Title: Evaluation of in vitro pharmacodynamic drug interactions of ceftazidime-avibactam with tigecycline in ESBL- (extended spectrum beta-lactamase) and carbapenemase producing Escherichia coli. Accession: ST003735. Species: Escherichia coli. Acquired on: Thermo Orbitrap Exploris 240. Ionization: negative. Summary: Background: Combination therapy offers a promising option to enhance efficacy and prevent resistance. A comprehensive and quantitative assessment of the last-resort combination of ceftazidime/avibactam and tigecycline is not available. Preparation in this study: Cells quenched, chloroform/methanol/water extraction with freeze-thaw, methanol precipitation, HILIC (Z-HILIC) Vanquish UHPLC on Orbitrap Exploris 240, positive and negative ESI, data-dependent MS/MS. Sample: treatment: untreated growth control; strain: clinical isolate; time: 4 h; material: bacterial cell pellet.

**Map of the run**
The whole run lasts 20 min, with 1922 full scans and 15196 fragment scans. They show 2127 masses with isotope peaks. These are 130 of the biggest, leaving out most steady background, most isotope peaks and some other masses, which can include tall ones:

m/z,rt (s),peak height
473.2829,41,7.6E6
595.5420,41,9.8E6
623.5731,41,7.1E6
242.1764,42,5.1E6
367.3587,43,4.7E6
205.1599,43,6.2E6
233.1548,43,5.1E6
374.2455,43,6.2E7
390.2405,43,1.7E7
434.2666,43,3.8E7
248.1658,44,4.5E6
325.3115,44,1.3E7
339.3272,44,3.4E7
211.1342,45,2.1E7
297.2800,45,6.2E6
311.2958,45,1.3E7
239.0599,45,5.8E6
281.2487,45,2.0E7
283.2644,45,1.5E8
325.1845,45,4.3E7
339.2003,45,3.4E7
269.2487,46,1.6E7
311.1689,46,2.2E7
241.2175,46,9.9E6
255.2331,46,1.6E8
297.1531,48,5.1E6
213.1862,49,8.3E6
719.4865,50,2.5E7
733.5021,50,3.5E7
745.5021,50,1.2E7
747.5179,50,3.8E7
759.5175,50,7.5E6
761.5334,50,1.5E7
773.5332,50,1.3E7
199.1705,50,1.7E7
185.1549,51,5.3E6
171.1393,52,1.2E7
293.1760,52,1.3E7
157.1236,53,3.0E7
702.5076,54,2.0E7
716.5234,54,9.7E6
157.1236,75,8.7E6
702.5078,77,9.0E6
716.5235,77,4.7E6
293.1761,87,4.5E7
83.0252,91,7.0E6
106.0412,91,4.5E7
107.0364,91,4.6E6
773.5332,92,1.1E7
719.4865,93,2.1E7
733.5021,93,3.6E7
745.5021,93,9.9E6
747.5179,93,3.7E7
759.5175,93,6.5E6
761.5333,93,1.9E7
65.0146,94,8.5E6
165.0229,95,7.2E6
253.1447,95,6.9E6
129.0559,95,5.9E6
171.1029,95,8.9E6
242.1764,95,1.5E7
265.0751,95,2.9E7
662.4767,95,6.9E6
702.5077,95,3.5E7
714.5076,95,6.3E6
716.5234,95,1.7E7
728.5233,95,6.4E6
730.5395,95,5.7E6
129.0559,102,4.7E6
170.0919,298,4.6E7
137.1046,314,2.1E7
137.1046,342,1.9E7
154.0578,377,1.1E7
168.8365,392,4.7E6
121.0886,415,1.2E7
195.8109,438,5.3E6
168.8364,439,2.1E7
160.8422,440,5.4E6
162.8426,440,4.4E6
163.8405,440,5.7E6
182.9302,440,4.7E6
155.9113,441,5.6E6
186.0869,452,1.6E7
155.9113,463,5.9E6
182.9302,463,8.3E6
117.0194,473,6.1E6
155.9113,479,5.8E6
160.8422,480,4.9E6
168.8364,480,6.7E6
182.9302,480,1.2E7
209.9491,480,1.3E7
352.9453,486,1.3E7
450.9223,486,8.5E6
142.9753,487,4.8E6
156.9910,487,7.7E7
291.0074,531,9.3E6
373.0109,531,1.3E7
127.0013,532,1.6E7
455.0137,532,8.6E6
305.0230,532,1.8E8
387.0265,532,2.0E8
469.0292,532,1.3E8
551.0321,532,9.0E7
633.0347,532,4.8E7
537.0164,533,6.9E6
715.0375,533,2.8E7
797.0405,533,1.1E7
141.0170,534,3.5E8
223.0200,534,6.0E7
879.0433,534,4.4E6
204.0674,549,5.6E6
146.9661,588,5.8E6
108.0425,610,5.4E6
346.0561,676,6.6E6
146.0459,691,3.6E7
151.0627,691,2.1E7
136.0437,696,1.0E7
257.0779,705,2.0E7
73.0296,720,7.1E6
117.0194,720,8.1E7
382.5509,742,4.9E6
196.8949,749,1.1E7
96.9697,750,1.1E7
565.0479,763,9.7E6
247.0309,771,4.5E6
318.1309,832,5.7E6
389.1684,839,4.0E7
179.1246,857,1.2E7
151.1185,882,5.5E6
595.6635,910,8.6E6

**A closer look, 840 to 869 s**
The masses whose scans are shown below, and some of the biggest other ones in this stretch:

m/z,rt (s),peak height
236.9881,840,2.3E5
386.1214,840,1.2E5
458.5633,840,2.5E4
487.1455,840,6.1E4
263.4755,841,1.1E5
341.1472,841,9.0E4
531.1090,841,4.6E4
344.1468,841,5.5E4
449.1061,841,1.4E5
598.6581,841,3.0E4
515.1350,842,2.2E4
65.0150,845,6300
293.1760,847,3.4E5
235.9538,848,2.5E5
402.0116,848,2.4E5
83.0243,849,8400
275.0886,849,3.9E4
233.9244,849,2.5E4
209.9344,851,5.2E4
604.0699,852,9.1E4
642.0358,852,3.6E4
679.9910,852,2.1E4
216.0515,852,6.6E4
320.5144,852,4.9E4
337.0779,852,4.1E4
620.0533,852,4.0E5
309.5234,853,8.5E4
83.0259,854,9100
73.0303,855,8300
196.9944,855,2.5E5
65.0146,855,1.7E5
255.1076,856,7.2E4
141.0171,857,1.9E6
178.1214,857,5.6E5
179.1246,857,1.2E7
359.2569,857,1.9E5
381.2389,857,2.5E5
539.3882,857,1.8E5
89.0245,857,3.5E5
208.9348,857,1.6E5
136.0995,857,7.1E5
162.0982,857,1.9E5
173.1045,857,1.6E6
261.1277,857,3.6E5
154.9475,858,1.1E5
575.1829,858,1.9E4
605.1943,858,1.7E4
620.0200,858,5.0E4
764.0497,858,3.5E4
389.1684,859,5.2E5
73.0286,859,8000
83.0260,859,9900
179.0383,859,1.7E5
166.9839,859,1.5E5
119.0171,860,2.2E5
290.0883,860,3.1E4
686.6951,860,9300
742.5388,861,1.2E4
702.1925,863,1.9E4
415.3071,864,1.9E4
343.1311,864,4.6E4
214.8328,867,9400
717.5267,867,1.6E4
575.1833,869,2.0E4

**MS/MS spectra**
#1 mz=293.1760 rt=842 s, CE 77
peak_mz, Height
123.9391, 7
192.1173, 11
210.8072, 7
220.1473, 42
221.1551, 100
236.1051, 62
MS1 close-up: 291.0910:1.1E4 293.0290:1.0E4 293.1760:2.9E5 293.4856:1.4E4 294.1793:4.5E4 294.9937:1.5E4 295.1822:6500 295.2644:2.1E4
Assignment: Candidate ion formulas, none certain: C17H25O4-, score 0.90. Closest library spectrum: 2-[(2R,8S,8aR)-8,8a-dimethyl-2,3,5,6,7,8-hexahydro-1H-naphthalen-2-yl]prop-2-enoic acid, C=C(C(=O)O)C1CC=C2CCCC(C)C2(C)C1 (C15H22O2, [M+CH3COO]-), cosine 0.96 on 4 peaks; too weak to name it.

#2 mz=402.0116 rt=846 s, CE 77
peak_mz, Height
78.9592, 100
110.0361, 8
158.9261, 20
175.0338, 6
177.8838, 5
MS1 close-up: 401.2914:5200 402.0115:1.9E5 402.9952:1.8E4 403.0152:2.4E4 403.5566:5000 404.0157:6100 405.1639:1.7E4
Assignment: Likely Cytidine 5'-diphosphate, N=c1ccn(C2OC(COP(=O)(O)OP(=O)(O)O)C(O)C2O)c(O)n1 (C9H15N3O11P2, [M-H]-). Confidence 0.90. Likely class: Pyrimidine nucleotides.
Assigned peaks:
- 78.9592 O3P- metaphosphate
- 110.0361 C4H4N3O- (*n1ccc(=N)nc1O)
Chance of each structure for C9H15N3O11P2 [M-H]-:
- Cytidine 5'-diphosphate, N=c1ccn(C2OC(COP(=O)(O)OP(=O)(O)O)C(O)C2O)c(O)n1 0.90
- something else 0.10

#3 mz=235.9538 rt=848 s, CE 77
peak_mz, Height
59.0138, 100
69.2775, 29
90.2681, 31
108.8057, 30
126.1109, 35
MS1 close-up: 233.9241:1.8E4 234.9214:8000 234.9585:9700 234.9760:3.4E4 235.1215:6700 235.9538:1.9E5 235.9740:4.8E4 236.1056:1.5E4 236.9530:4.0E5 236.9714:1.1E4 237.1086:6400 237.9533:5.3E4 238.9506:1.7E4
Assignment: Likely inorganic or metal-containing ion. A better scan would help confirm this. Confidence 0.78.

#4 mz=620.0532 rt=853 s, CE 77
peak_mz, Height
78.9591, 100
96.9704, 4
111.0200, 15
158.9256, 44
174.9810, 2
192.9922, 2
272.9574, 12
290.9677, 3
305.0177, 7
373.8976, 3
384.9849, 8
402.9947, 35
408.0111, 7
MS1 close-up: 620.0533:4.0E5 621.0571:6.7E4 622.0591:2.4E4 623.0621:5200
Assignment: [M-H]- of C17H25N3O18P2; best candidate, uncertain: CC(=O)NC1C(OP(=O)(O)OP(=O)(O)OCC2OC(n3ccc(=O)[nH]c3=O)C(O)C2O)OC(C(=O)O)C(O)C1O. Confidence 0.69.
Assigned peaks:
- 78.9591 O3P-
- 111.0200 C4H3N2O2-
- 272.9574 C5H7O9P2-
- 305.0177 C9H10N2O8P-
- 402.9947 C9H13N2O12P2-
- 408.0111 C9H16NO13P2-
Chance of each structure for C17H25N3O18P2 [M-H]-:
- CC(=O)NC1C(OP(=O)(O)OP(=O)(O)OCC2OC(n3ccc(=O)[nH]c3=O)C(O)C2O)OC(C(=O)O)C(O)C1O 0.69
- CC(=O)NC1C(O)OC(C(=O)OP(=O)(O)OP(=O)(O)OCC2OC(n3ccc(=O)[nH]c3=O)C(O)C2O)C(O)C1O 0.05
- CC(=O)NC1C(O)OC(C(=O)OC2C(COP(=O)(O)OP(=O)(O)O)OC(n3ccc(=O)[nH]c3=O)C2O)C(O)C1O 0.04
- something else 0.22

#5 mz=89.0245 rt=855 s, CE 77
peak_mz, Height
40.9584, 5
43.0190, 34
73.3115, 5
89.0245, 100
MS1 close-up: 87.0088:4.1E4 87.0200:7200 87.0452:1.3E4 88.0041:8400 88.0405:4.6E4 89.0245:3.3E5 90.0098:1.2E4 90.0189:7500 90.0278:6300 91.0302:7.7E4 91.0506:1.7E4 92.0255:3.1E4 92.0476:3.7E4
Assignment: Composition C3H5O3-; not identified further. A better scan would help confirm this. Confidence 0.98.
Assigned peaks:
- 43.0190 C2H3O-
- 89.0245 C3H5O3- (precursor)

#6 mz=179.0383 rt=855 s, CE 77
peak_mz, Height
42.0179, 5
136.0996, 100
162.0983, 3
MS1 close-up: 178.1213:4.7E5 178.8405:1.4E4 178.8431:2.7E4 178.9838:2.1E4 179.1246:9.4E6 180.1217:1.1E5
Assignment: Tentative composition C6H11O4S-. Another ion of the same compound would help confirm this. Some main peaks are unassigned, so the spectrum may be mixed. The spectrum may be mixed.

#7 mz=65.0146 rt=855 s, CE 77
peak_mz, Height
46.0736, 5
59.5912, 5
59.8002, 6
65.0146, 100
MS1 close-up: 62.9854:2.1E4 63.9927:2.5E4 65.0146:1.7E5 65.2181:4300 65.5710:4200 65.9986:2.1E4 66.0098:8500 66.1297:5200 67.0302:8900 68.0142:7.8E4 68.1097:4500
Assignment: Tentative composition C3HN2-. A better scan would help confirm this.

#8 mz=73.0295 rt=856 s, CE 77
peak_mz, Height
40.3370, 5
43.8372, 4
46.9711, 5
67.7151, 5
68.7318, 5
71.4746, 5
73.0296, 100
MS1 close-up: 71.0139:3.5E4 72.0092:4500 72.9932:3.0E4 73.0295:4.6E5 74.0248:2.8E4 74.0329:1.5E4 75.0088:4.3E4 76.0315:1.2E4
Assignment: Composition C3H5O2-; not identified further. A better scan would help confirm this.

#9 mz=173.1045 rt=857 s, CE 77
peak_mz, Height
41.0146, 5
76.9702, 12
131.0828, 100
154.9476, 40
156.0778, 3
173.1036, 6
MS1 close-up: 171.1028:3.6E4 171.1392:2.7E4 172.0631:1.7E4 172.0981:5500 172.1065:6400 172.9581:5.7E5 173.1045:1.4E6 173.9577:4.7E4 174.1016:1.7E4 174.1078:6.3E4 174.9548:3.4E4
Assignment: Likely Arginine, NC(N)=NCCCC(N)C(=O)O (C6H14N4O2, [M-H]-). Confidence 0.88. Likely class: Carboxylic acids and derivatives.
Assigned peaks:
- 131.0828 C5H11N2O2-
- 173.1036 C6H13N4O2- (precursor)
Chance of each structure for C6H14N4O2 [M-H]-:
- Arginine, NC(N)=NCCCC(N)C(=O)O 0.88
- something else 0.12

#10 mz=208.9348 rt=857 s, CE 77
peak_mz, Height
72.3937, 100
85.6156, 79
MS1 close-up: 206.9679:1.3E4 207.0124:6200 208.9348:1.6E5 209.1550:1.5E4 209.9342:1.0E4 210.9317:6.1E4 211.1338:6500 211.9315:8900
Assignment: Tentative composition C2H6ClO5S2-. Another ion of the same compound would help confirm this. Some main peaks are unassigned, so the spectrum may be mixed.

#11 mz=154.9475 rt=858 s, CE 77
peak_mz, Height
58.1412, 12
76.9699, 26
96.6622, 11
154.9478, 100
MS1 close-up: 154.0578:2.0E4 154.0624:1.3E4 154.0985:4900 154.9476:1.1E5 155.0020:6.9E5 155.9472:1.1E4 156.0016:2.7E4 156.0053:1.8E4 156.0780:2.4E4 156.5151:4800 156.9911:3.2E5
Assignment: Composition C2H3O4S2-; not identified further. Another ion of the same compound would help confirm this. Confidence 0.92. The spectrum may be mixed.
Assigned peaks:
- 76.9699 CHO2S-
- 154.9478 C2H3O4S2- (precursor)

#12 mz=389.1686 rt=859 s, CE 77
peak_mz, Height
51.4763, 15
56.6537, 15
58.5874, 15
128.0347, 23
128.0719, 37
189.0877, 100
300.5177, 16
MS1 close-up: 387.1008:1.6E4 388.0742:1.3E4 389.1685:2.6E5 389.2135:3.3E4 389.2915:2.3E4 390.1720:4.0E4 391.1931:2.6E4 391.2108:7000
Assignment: Likely formula C15H26N4O8 ([M-H]-, ion C15H25N4O8-). Confidence 0.88.
Assigned peaks:
- 128.0347 C5H6NO3-
- 128.0719 C6H10NO2-
- 189.0877 C7H13N2O4-
Chance of each structure for C15H26N4O8 [M-H]-:
- alanyl-gamma-glutamyl-meso-diaminopimelic acid, CC(N)C(=O)NC(CCC(=O)NC(CCCC(N)C(=O)O)C(=O)O)C(=O)O 0.49
- CC(N)C(=O)NC(CCC(=O)O)C(=O)NC(CCCC(N)C(=O)O)C(=O)O 0.07
- something else 0.44

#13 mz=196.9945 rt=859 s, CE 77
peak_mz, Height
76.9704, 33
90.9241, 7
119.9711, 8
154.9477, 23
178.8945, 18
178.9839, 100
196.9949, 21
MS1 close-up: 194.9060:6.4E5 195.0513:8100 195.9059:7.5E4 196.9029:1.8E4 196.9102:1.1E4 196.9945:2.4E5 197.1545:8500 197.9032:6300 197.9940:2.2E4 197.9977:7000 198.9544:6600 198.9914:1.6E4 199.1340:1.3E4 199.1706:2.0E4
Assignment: Likely inorganic or metal-containing ion. Confidence 0.80.

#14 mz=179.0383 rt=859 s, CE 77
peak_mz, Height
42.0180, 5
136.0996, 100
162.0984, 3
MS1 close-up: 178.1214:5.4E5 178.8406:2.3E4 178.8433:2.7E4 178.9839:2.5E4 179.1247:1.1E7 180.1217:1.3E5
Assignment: Tentative composition C6H11O4S-. Another ion of the same compound would help confirm this. Some main peaks are unassigned, so the spectrum may be mixed. The spectrum may be mixed.

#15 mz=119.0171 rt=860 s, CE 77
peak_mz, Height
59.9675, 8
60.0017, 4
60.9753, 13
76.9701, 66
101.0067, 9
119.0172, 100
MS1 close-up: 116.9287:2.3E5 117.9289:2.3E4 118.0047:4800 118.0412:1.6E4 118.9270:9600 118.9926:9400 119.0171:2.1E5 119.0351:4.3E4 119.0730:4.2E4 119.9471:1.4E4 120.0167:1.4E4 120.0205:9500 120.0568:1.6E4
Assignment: Tentative composition C4H7O2S-. Confidence 0.51. Likely class: Sulfonyls.
Assigned peaks:
- 60.9753 CHOS-
- 76.9701 CHO2S-
- 101.0067 C4H5OS-
- 119.0172 C4H7O2S- (precursor)

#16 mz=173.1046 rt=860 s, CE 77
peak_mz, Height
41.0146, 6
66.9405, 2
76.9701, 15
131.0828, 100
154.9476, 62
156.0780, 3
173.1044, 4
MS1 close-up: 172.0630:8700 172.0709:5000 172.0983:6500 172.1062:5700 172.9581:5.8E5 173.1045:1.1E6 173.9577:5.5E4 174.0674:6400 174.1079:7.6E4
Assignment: Likely Arginine, NC(N)=NCCCC(N)C(=O)O (C6H14N4O2, [M-H]-). Confidence 0.79. Likely class: Carboxylic acids and derivatives.
Assigned peaks:
- 131.0828 C5H11N2O2-
- 173.1044 C6H13N4O2- (precursor)
Chance of each structure for C6H14N4O2 [M-H]-:
- Arginine, NC(N)=NCCCC(N)C(=O)O 0.79
- something else 0.21

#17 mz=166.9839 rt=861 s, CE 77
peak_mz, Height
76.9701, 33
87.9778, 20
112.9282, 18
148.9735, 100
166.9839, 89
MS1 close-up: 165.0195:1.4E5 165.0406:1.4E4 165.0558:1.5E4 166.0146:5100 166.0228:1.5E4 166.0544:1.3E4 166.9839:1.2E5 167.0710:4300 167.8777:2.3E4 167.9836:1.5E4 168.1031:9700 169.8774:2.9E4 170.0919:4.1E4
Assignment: Tentative composition C4H7O3S2-. A better scan would help confirm this. Confidence 0.79.
Assigned peaks:
- 76.9701 CHO2S-
- 148.9735 C4H5O2S2-
- 166.9839 C4H7O3S2- (precursor)

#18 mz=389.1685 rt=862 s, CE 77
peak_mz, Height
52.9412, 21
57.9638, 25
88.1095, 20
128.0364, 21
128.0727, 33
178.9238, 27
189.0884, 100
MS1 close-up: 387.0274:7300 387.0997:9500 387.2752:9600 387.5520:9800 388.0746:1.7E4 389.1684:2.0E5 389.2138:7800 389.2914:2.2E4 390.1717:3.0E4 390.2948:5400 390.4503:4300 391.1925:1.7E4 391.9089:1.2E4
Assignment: Likely alanyl-gamma-glutamyl-meso-diaminopimelic acid, CC(N)C(=O)NC(CCC(=O)NC(CCCC(N)C(=O)O)C(=O)O)C(=O)O or a close isomer (C15H26N4O8, [M-H]-). A better scan would help confirm this. Confidence 0.70.
Assigned peaks:
- 128.0727 C6H10NO2-
- 189.0884 C7H13N2O4-

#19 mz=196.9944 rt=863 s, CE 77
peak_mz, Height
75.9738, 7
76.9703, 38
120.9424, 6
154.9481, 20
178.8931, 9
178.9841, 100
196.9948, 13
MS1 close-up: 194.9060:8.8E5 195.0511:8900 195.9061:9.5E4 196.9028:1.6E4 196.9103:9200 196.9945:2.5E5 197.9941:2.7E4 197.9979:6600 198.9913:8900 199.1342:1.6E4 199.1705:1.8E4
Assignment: Likely inorganic or metal-containing ion. Confidence 0.80.

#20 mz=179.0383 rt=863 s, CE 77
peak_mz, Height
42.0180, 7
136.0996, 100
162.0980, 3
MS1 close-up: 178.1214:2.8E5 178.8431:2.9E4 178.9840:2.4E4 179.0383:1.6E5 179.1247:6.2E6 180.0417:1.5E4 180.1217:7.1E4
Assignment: Tentative composition C6H11O4S-. Another ion of the same compound would help confirm this. Some main peaks are unassigned, so the spectrum may be mixed. The spectrum may be mixed.

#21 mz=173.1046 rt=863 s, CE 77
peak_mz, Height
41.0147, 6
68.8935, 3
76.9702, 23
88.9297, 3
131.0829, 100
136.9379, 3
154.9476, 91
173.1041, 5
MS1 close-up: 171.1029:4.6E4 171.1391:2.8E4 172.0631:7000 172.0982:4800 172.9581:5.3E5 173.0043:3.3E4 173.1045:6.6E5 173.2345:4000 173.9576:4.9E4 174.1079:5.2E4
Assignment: Likely Arginine, NC(N)=NCCCC(N)C(=O)O (C6H14N4O2, [M-H]-). Some main peaks are unassigned, so the spectrum may be mixed.

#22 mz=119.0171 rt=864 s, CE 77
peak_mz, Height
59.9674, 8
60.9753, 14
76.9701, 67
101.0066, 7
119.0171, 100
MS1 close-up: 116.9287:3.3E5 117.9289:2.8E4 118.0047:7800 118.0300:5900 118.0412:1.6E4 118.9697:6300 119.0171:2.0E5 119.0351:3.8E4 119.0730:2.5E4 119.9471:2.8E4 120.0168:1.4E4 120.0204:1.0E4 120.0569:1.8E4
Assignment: Tentative composition C4H7O2S-. Confidence 0.51. Likely class: Sulfonyls.
Assigned peaks:
- 60.9753 CHOS-
- 76.9701 CHO2S-
- 101.0066 C4H5OS-
- 119.0171 C4H7O2S- (precursor)

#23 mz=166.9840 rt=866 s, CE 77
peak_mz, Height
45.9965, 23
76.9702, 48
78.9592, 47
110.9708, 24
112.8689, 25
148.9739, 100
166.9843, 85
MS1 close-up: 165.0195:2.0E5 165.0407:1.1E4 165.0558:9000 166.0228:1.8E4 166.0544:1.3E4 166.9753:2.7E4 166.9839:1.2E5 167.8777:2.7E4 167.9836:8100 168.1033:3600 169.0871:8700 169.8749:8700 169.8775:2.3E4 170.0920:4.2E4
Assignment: Composition C4H7O3S2-; not identified further. A better scan would help confirm this. Confidence 0.94.
Assigned peaks:
- 76.9702 CHO2S-
- 148.9739 C4H5O2S2-
- 166.9843 C4H7O3S2- (precursor)
Chance of each structure for C4H8O3S2 [M-H]-:
- 2,3-bis(sulfanyl)oxolane-2,4-diol, OC1COC(O)(S)C1S 0.06
- CSS(=O)(=O)C=CCO (in silico) 0.06
- something else 0.88

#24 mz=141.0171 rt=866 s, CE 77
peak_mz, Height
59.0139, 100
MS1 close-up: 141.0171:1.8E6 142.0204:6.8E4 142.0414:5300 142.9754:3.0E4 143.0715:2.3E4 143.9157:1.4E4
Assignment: Tentative composition C4H6NaO4-. Another ion of the same compound would help confirm this. Confidence 0.90.
Assigned peaks:
- 59.0139 C2H3O2-

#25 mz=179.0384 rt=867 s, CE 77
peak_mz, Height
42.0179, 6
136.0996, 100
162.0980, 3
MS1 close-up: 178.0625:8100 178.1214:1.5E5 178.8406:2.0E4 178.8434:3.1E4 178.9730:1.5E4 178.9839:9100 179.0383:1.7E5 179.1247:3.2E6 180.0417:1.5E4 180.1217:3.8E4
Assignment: Tentative composition C6H11O4S-. Another ion of the same compound would help confirm this. Some main peaks are unassigned, so the spectrum may be mixed. The spectrum may be mixed.

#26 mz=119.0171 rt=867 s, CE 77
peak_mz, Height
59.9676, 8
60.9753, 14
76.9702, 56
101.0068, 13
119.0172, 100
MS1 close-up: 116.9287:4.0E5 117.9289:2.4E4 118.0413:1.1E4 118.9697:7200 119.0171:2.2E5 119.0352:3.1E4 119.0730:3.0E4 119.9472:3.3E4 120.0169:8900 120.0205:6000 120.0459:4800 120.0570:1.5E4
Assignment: Tentative composition C4H7O2S-. Confidence 0.51. Likely class: Sulfonyls.
Assigned peaks:
- 60.9753 CHOS-
- 76.9702 CHO2S-
- 101.0068 C4H5OS-
- 119.0172 C4H7O2S- (precursor)

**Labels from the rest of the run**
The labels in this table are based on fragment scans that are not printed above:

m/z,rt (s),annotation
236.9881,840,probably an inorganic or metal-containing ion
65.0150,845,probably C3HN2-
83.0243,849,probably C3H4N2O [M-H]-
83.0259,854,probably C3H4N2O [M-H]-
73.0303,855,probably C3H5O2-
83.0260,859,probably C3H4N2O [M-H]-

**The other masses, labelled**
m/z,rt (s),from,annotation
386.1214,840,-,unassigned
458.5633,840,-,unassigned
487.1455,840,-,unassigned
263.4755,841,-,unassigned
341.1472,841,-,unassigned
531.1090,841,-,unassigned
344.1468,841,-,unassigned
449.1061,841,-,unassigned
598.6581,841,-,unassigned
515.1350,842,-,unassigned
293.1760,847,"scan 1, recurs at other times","unassigned (perhaps background, or a peak's tail)"
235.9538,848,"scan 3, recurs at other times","probably an inorganic or metal-containing ion (perhaps background, or a peak's tail)"
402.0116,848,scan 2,"likely Cytidine 5'-diphosphate, C9H15N3O11P2 [M-H]-"
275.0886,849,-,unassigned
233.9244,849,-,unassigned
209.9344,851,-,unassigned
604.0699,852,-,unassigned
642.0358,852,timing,probably [M+Na-2H]- of the molecule that gives 620.0533 (C17H25N3O18P2)
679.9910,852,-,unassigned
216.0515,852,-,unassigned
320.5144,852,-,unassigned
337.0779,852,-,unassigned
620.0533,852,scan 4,"tentatively CC(=O)NC1C(OP(=O)(O)OP(=O)(O)OCC2OC(n3ccc(=O)[nH]c3=O)C(O)C2O)OC(C(=O)O)C(O)C1O, C17H25N3O18P2 [M-H]-"
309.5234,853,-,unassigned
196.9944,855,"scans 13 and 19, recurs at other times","probably an inorganic or metal-containing ion (perhaps background, or a peak's tail)"
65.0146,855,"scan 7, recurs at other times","tentatively C3HN2- (perhaps background, or a peak's tail)"
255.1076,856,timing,probably [M-H+CH3COONa]- of the molecule that gives 173.1045 (likely Arginine)
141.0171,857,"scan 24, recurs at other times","tentatively C4H6NaO4- (perhaps background, or a peak's tail)"
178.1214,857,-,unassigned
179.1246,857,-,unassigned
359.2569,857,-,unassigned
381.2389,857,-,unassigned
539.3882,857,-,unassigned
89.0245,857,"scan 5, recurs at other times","probably C3H5O3- (perhaps background, or a peak's tail)"
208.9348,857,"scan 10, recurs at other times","tentatively C2H6ClO5S2- (the spectrum may be mixed) (perhaps background, or a peak's tail)"
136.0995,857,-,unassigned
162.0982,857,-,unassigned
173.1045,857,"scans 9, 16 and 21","likely Arginine, C6H14N4O2 [M-H]-"
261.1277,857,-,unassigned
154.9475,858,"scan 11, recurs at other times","probably C2H3O4S2- (the spectrum may be mixed) (perhaps background, or a peak's tail)"
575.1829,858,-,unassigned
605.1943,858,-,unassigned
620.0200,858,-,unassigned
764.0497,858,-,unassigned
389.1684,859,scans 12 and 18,"likely alanyl-gamma-glutamyl-meso-diaminopimelic acid or an isomer, C15H26N4O8 [M-H]-"
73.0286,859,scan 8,probably C3H5O2-
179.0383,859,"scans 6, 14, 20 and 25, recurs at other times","tentatively C6H11O4S- (the spectrum may be mixed) (perhaps background, or a peak's tail)"
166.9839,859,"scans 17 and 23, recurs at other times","tentatively C4H7O3S2- (perhaps background, or a peak's tail)"
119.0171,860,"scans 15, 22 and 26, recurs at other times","tentatively C4H7O2S- (perhaps background, or a peak's tail)"
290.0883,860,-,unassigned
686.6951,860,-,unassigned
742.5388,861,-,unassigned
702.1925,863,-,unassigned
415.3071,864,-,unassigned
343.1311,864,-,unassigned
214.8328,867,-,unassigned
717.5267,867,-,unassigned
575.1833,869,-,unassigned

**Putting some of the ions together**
- At 852 s, 2 masses probably come from one molecule, tentatively CC(=O)NC1C(OP(=O)(O)OP(=O)(O)OCC2OC(n3ccc(=O)[nH]c3=O)C(O)C2O)OC(C(=O)O)C(O)C1O (C17H25N3O18P2): 620.0533 [M-H]- and 642.0358 [M+Na-2H]-.
- At 857 s, 2 masses probably come from one molecule, likely Arginine (C6H14N4O2): 173.1045 [M-H]- and 255.1076 [M-H+CH3COONa]-.